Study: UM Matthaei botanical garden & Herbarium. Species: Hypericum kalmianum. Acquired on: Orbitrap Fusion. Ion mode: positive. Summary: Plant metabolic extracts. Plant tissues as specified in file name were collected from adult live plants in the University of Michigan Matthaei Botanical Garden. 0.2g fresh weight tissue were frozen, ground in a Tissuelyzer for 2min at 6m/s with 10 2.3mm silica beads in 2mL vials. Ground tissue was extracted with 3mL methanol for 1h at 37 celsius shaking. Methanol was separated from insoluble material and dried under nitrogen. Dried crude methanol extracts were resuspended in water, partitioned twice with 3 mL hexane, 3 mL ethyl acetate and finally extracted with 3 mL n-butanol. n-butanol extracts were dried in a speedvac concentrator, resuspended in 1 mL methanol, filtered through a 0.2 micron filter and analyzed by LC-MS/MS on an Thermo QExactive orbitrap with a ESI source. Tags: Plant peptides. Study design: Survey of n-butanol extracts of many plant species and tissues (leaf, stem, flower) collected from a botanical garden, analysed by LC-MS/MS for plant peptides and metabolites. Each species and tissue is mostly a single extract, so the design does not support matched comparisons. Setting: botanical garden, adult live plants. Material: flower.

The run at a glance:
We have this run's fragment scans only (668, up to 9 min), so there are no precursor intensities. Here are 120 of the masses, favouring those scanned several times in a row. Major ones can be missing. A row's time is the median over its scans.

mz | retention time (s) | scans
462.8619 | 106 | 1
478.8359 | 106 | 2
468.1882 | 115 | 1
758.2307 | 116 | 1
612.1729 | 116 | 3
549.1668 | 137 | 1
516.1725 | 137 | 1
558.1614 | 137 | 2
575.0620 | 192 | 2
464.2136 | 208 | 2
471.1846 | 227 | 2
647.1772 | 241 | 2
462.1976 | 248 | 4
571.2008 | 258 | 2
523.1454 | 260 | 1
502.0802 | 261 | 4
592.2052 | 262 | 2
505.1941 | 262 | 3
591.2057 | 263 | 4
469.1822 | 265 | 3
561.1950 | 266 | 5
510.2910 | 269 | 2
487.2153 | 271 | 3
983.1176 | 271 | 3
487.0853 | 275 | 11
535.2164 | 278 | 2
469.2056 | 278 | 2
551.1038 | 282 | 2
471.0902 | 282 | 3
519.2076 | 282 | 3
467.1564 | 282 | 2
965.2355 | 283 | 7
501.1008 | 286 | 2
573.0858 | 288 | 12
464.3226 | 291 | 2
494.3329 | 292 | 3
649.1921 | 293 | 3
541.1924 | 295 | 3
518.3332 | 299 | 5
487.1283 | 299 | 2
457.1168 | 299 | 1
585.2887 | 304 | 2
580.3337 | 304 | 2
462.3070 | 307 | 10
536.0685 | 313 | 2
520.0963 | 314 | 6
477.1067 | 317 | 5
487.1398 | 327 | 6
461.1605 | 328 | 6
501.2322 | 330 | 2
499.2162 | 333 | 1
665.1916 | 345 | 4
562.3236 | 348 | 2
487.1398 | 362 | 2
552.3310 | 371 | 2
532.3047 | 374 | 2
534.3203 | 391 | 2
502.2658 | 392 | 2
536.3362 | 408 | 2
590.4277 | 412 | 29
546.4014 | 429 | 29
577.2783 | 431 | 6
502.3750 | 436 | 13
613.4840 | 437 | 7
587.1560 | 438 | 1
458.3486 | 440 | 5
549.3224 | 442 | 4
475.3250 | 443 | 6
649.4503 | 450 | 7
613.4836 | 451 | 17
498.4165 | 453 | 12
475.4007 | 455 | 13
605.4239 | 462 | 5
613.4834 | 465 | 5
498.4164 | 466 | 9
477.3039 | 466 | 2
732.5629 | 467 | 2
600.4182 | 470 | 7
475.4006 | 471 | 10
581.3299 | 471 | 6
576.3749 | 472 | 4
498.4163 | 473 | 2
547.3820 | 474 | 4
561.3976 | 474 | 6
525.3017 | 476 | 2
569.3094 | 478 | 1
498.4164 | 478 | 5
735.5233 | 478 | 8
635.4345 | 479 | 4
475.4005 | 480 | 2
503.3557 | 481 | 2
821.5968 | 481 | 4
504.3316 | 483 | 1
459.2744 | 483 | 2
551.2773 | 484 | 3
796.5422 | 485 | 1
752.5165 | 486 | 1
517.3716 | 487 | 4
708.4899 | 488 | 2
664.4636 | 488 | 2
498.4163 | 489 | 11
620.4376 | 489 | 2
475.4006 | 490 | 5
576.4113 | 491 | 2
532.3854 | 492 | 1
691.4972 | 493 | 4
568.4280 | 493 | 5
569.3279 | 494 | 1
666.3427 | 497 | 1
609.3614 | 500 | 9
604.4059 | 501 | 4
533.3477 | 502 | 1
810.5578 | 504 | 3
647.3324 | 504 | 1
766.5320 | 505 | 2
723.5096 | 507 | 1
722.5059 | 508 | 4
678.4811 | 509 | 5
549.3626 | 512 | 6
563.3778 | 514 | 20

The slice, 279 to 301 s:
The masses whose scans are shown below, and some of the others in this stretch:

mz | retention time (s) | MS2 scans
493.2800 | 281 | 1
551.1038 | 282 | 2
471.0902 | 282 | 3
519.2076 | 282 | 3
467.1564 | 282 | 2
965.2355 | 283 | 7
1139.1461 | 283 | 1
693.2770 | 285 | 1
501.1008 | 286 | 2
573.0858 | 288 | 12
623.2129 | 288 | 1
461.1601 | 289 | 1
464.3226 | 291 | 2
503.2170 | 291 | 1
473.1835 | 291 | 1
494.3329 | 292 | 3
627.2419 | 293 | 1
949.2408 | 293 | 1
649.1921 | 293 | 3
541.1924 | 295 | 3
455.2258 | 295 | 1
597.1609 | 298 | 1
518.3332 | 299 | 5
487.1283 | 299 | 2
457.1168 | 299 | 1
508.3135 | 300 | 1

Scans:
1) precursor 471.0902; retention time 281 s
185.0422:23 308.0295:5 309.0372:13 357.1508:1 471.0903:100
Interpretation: Mass differences fit C6H10O5 to 309.0372. [M+Na]+ of C21H20O11; probably Kaempferol-3-O-glucoside, O=c1c(OC2OC(CO)C(O)C(O)C2O)c(-c2ccc(O)cc2)oc2cc(O)cc(O)c12 or a near isomer. Estimated probability 0.81.

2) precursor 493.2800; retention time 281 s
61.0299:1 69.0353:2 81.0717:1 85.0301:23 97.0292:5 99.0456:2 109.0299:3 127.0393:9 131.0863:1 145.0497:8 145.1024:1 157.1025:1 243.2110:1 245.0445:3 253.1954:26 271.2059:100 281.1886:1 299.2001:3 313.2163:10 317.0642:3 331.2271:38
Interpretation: Mass differences fit C6H10O5 to 331.2271, C6H12O6 to 313.2163. Assigned product ions: 331.2271 C21H31O3+, 313.2163 C21H29O2+, 271.2059 C19H27O+, 253.1954 C19H25+, 145.0497 C6H9O4+, 127.0393 C6H7O3+. Likely formula C27H40O8 ([M+H]+, ion C27H41O8+). Estimated probability 0.72.

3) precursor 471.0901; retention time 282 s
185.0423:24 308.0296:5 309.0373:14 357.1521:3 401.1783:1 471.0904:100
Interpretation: Mass differences fit C6H10O5 to 309.0373. Assigned product ions: 309.0373 C15H10NaO6+, 185.0423 C6H10NaO5+. [M+Na]+ of C21H20O11; a weak lead is Kaempferol-3-O-glucoside, O=c1c(OC2OC(CO)C(O)C(O)C2O)c(-c2ccc(O)cc2)oc2cc(O)cc(O)c12 or something close to it. Estimated probability 0.65. Likely class: Flavonoids.

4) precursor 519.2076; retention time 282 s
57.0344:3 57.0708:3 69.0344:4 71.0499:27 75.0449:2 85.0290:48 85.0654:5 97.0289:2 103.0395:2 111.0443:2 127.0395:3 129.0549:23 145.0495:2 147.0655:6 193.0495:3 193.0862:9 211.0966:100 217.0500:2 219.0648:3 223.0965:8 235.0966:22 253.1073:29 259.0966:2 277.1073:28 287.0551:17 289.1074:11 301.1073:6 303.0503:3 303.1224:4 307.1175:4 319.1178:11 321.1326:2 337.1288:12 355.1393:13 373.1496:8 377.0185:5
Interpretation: Likely formula C23H34O13 ([M+H]+, ion C23H35O13+). Estimated probability 0.99.

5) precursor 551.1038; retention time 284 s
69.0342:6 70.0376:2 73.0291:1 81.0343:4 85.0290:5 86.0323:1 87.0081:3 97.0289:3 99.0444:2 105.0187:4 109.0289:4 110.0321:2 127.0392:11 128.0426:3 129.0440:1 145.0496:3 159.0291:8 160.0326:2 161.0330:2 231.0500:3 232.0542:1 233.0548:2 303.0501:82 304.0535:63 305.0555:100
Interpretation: Assigned product ions: 303.0501 C15H11O7+, 159.0291 C6H7O5+, 127.0392 C6H7O3+, 69.0342 C4H5O+. Likely formula C24H22O15 ([M+H]+, ion C24H23O15+). Estimated probability 0.92. Likely class: Flavonoids.

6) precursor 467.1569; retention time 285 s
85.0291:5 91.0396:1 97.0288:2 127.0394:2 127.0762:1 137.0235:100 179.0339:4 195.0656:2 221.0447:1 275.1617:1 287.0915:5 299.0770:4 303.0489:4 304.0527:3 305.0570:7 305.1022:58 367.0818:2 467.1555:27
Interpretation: Likely formula C22H26O11 ([M+H]+, ion C22H27O11+). Estimated probability 0.93.

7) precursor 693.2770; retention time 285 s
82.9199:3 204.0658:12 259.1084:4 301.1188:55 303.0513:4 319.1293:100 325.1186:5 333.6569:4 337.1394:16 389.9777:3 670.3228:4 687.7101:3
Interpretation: Likely formula C35H40N4O11 ([M+H]+, ion C35H41N4O11+). Estimated probability 0.74.
Chance of each structure for C35H40N4O11 [M+H]+:
COC(=O)C1C(=O)c2c([nH]c(Cc3[nH]c(C=O)c(C)c3CCO)c2C)C1c1[nH]c(C=C2NC(=O)C(C(O)CO)=C2CO)c(C)c1CCC(=O)O (in silico) 0.11
something else 0.89

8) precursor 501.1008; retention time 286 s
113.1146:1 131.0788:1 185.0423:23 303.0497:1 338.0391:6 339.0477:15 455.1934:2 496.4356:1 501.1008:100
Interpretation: Mass differences fit C6H10O5 to 339.0477. Fragments: 339.0477 C16H12NaO7+, 185.0423 C6H10NaO5+. [M+Na]+ of C22H22O12; a weak lead is Isorhamnetin-3-O-glucoside, COc1cc(-c2oc3cc(O)cc(O)c3c(=O)c2OC2OC(CO)C(O)C(O)C2O)ccc1O or something close to it. Estimated probability 0.64. Likely class: Flavonoids.

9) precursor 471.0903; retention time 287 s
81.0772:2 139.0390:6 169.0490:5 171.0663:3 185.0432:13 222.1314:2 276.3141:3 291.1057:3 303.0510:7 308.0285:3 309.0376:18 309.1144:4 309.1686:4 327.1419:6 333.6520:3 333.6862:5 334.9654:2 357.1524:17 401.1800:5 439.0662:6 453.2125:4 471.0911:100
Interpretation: Mass differences fit CH4O to 439.0662, C6H10O5 to 309.0376. [M+Na]+ of C21H20O11; a weak lead is Kaempferol-3-O-glucoside, O=c1c(OC2OC(CO)C(O)C(O)C2O)c(-c2ccc(O)cc2)oc2cc(O)cc(O)c12 or something close to it. Estimated probability 0.65.
Chance of each structure for C21H20O11 [M+Na]+:
Kaempferol-3-O-glucoside, O=c1c(OC2OC(CO)C(O)C(O)C2O)c(-c2ccc(O)cc2)oc2cc(O)cc(O)c12 0.43
something else 0.57

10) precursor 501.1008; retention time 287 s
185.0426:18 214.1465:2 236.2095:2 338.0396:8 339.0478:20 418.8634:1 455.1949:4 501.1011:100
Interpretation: Mass differences fit C6H10O5 to 339.0478. [M+Na]+ of C22H22O12; a weak lead is Isorhamnetin-3-O-glucoside, COc1cc(-c2oc3cc(O)cc(O)c3c(=O)c2OC2OC(CO)C(O)C(O)C2O)ccc1O or something close to it. Estimated probability 0.64.

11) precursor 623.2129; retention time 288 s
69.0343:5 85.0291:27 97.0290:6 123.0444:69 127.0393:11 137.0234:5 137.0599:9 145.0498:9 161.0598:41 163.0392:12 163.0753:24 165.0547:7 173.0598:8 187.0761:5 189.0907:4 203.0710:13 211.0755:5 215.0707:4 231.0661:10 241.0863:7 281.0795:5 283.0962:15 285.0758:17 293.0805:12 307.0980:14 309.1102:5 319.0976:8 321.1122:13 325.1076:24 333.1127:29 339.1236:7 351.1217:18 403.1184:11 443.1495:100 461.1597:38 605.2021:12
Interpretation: Mass differences fit H2O to 605.2021, C6H10O5 to 461.1597, C6H12O6 to 443.1495. Fragments: 443.1495 C27H23O6+, 161.0598 C10H9O2+, 123.0444 C7H7O2+. Best ion formula, uncertain: C33H35O12+. Estimated probability 0.63.

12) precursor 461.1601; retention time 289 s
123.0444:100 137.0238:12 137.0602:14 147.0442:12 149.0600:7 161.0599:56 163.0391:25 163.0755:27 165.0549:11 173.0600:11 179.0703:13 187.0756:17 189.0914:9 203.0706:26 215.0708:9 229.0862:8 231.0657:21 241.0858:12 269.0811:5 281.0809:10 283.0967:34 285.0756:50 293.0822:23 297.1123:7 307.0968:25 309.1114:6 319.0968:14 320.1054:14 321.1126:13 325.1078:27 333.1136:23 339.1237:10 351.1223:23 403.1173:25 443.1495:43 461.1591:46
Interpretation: Mass differences fit H2O to 443.1495. Likely formula C27H24O7 ([M+H]+, ion C27H25O7+). Estimated probability 0.82.

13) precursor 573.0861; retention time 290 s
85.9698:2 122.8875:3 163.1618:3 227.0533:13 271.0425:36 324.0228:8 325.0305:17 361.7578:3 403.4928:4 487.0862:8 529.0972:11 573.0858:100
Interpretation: Mass differences fit CO2 to 529.0972, C3H2O3 to 487.0862. Assigned product ions: 529.0972 C23H22NaO13+, 325.0305 C15H10NaO7+, 271.0425 C9H12NaO8+, 227.0533 C8H12NaO6+. [M+Na]+ of C24H22O15; a weak lead is Quercetin 3-O-malonylglucoside, O=C(O)CC(=O)OCC1OC(Oc2c(-c3ccc(O)c(O)c3)oc3cc(O)cc(O)c3c2=O)C(O)C(O)C1O or something close to it. Estimated probability 0.55.

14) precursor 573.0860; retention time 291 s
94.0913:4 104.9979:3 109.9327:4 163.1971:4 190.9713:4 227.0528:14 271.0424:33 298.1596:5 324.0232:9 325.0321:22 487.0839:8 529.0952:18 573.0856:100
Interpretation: Mass differences fit CO2 to 529.0952. [M+Na]+ of C24H22O15; a weak lead is Quercetin 3-O-malonylglucoside, O=C(O)CC(=O)OCC1OC(Oc2c(-c3ccc(O)c(O)c3)oc3cc(O)cc(O)c3c2=O)C(O)C(O)C1O or something close to it. Estimated probability 0.54.

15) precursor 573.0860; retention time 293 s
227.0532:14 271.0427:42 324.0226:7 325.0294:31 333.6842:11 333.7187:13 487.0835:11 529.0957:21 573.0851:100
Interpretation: Mass differences fit CO2 to 529.0957. Fragments: 529.0957 C23H22NaO13+, 487.0835 C21H20NaO12+, 271.0427 C9H12NaO8+, 227.0532 C8H12NaO6+. [M+Na]+ of C24H22O15; a weak lead is Quercetin 3-O-malonylglucoside, O=C(O)CC(=O)OCC1OC(Oc2c(-c3ccc(O)c(O)c3)oc3cc(O)cc(O)c3c2=O)C(O)C(O)C1O or something close to it. Estimated probability 0.55. Likely class: Flavonoids.

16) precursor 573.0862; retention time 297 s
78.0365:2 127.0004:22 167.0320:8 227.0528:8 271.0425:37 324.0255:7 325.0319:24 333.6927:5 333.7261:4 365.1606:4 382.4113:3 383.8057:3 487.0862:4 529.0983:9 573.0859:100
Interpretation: Mass differences fit CO2 to 529.0983, C3H2O3 to 487.0862. [M+Na]+ of C24H22O15; a weak lead is Quercetin 3-O-malonylglucoside, O=C(O)CC(=O)OCC1OC(Oc2c(-c3ccc(O)c(O)c3)oc3cc(O)cc(O)c3c2=O)C(O)C(O)C1O or something close to it. Estimated probability 0.53.

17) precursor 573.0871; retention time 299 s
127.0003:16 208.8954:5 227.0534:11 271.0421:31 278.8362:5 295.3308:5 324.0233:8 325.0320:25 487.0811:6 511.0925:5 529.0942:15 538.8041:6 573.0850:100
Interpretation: [M+Na]+ of C24H22O15; a weak lead is Quercetin 3-O-malonylglucoside, O=C(O)CC(=O)OCC1OC(Oc2c(-c3ccc(O)c(O)c3)oc3cc(O)cc(O)c3c2=O)C(O)C(O)C1O or something close to it. Estimated probability 0.53.

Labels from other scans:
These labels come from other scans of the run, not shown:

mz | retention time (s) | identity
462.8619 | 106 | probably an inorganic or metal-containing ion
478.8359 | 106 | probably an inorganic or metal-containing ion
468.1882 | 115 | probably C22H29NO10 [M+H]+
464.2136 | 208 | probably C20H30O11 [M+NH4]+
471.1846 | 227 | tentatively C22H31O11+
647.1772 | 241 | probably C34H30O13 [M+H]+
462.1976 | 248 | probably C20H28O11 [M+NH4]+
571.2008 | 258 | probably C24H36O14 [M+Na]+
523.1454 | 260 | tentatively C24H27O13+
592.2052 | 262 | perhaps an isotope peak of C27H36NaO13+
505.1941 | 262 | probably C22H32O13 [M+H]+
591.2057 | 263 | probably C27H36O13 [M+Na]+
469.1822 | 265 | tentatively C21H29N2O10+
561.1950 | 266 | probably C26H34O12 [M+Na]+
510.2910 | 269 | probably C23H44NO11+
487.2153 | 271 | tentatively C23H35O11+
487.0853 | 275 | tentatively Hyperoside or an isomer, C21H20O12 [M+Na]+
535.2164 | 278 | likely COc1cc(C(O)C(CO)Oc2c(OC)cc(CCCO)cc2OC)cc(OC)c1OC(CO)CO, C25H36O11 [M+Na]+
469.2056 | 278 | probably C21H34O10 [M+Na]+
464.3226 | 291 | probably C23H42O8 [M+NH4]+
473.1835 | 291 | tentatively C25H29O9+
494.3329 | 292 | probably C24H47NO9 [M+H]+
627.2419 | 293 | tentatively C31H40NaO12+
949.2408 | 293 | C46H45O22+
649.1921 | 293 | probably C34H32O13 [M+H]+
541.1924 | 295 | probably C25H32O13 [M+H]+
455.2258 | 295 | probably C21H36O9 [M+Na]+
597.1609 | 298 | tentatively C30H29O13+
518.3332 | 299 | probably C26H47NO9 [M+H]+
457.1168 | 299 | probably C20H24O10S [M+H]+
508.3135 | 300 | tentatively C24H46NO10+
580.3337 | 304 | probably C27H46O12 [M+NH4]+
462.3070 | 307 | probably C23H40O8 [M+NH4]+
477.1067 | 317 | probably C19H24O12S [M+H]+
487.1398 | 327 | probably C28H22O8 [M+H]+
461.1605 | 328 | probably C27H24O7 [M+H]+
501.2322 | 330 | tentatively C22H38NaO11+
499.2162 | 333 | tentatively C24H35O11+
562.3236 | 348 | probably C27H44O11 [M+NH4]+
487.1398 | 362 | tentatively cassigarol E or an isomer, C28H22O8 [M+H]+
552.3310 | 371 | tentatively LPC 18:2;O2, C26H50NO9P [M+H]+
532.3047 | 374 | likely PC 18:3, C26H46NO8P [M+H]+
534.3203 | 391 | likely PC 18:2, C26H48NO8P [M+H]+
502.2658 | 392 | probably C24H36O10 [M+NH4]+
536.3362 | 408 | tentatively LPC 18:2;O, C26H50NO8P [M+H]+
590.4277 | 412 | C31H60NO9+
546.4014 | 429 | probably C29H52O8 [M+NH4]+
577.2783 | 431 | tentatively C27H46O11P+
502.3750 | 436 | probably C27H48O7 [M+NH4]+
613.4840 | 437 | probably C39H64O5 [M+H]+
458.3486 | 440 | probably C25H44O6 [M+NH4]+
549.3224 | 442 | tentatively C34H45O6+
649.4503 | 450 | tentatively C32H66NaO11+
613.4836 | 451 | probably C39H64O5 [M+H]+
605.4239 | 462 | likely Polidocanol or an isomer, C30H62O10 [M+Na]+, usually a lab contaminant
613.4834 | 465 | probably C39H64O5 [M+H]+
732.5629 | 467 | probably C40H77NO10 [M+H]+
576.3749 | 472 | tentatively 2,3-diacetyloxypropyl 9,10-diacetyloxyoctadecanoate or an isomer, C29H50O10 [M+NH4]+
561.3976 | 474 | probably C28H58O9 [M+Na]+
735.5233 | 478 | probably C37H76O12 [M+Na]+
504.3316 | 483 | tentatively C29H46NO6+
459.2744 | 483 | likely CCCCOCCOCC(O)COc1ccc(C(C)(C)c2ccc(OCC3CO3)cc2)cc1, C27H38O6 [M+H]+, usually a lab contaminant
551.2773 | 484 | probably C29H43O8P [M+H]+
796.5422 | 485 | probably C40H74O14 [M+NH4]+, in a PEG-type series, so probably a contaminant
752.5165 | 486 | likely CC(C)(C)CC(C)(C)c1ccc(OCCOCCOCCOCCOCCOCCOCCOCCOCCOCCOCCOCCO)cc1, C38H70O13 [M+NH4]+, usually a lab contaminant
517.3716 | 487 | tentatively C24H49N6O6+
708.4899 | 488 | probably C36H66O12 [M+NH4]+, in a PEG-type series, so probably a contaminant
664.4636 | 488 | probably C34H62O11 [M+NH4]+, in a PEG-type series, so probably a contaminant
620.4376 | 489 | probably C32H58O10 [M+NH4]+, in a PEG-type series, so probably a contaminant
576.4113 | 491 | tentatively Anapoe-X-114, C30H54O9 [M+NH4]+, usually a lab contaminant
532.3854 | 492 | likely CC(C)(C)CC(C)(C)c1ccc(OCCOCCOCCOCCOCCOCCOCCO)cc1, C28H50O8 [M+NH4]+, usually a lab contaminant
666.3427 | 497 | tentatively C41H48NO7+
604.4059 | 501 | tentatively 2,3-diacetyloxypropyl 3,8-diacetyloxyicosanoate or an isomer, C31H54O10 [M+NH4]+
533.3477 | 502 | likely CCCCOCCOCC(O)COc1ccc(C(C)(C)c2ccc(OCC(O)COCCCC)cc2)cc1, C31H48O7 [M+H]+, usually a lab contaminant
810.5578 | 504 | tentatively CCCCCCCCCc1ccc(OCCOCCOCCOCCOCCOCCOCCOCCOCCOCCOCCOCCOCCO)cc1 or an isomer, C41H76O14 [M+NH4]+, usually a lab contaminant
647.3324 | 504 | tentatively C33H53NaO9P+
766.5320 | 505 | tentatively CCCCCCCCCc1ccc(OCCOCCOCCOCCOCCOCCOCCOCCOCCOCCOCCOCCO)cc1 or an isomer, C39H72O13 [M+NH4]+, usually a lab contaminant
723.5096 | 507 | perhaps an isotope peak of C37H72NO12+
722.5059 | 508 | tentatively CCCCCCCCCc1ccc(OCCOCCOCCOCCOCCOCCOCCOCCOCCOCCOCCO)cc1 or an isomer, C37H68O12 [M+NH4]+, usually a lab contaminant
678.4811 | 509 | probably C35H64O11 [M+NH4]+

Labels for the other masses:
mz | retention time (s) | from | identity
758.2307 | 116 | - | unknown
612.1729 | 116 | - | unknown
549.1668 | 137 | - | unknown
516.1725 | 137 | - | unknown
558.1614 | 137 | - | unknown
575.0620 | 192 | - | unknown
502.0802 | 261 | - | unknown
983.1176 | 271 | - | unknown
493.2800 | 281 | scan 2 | probably C27H40O8 [M+H]+
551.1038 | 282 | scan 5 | probably C24H22O15 [M+H]+
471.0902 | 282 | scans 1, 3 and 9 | likely Kaempferol-3-O-glucoside or an isomer, C21H20O11 [M+Na]+
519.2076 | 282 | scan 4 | probably C23H34O13 [M+H]+
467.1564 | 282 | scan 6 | probably C22H26O11 [M+H]+
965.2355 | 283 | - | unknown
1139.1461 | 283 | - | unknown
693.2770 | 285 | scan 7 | probably C35H40N4O11 [M+H]+
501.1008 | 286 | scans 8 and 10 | tentatively Isorhamnetin-3-O-glucoside or an isomer, C22H22O12 [M+Na]+
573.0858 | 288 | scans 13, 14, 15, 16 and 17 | tentatively Quercetin 3-O-malonylglucoside or an isomer, C24H22O15 [M+Na]+
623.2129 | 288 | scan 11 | tentatively C33H35O12+
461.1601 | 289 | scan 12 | probably C27H24O7 [M+H]+
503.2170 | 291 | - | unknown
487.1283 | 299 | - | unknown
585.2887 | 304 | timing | probably [M+Na]+ of the molecule that gives 580.3337 (C27H46O12)
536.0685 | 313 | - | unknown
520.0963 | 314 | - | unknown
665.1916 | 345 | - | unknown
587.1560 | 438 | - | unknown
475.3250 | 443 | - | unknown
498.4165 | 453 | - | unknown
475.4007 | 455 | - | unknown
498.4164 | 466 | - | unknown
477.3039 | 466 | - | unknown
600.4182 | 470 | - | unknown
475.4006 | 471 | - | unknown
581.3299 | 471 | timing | probably [M+Na]+ of the molecule that gives 576.3749 (C29H50O10)
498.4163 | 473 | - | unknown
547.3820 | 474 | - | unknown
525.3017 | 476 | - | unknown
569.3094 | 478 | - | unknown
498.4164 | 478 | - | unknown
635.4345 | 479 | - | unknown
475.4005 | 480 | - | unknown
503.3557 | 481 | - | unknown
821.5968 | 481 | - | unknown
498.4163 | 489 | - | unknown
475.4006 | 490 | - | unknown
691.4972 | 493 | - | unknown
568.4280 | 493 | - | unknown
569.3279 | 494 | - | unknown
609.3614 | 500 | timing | probably [M+Na]+ of the molecule that gives 604.4059 (C31H54O10)
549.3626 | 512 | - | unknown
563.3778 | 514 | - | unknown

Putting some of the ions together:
- At 304 s, 2 masses probably come from one molecule, C27H46O12: 580.3337 [M+NH4]+ and 585.2887 [M+Na]+.
- At 472 s, 2 masses probably come from one molecule, tentatively 2,3-diacetyloxypropyl 9,10-diacetyloxyoctadecanoate or an isomer (C29H50O10): 576.3749 [M+NH4]+ and 581.3299 [M+Na]+.
- At 501 s, 2 masses probably come from one molecule, tentatively 2,3-diacetyloxypropyl 3,8-diacetyloxyicosanoate or an isomer (C31H54O10): 604.4059 [M+NH4]+ and 609.3614 [M+Na]+.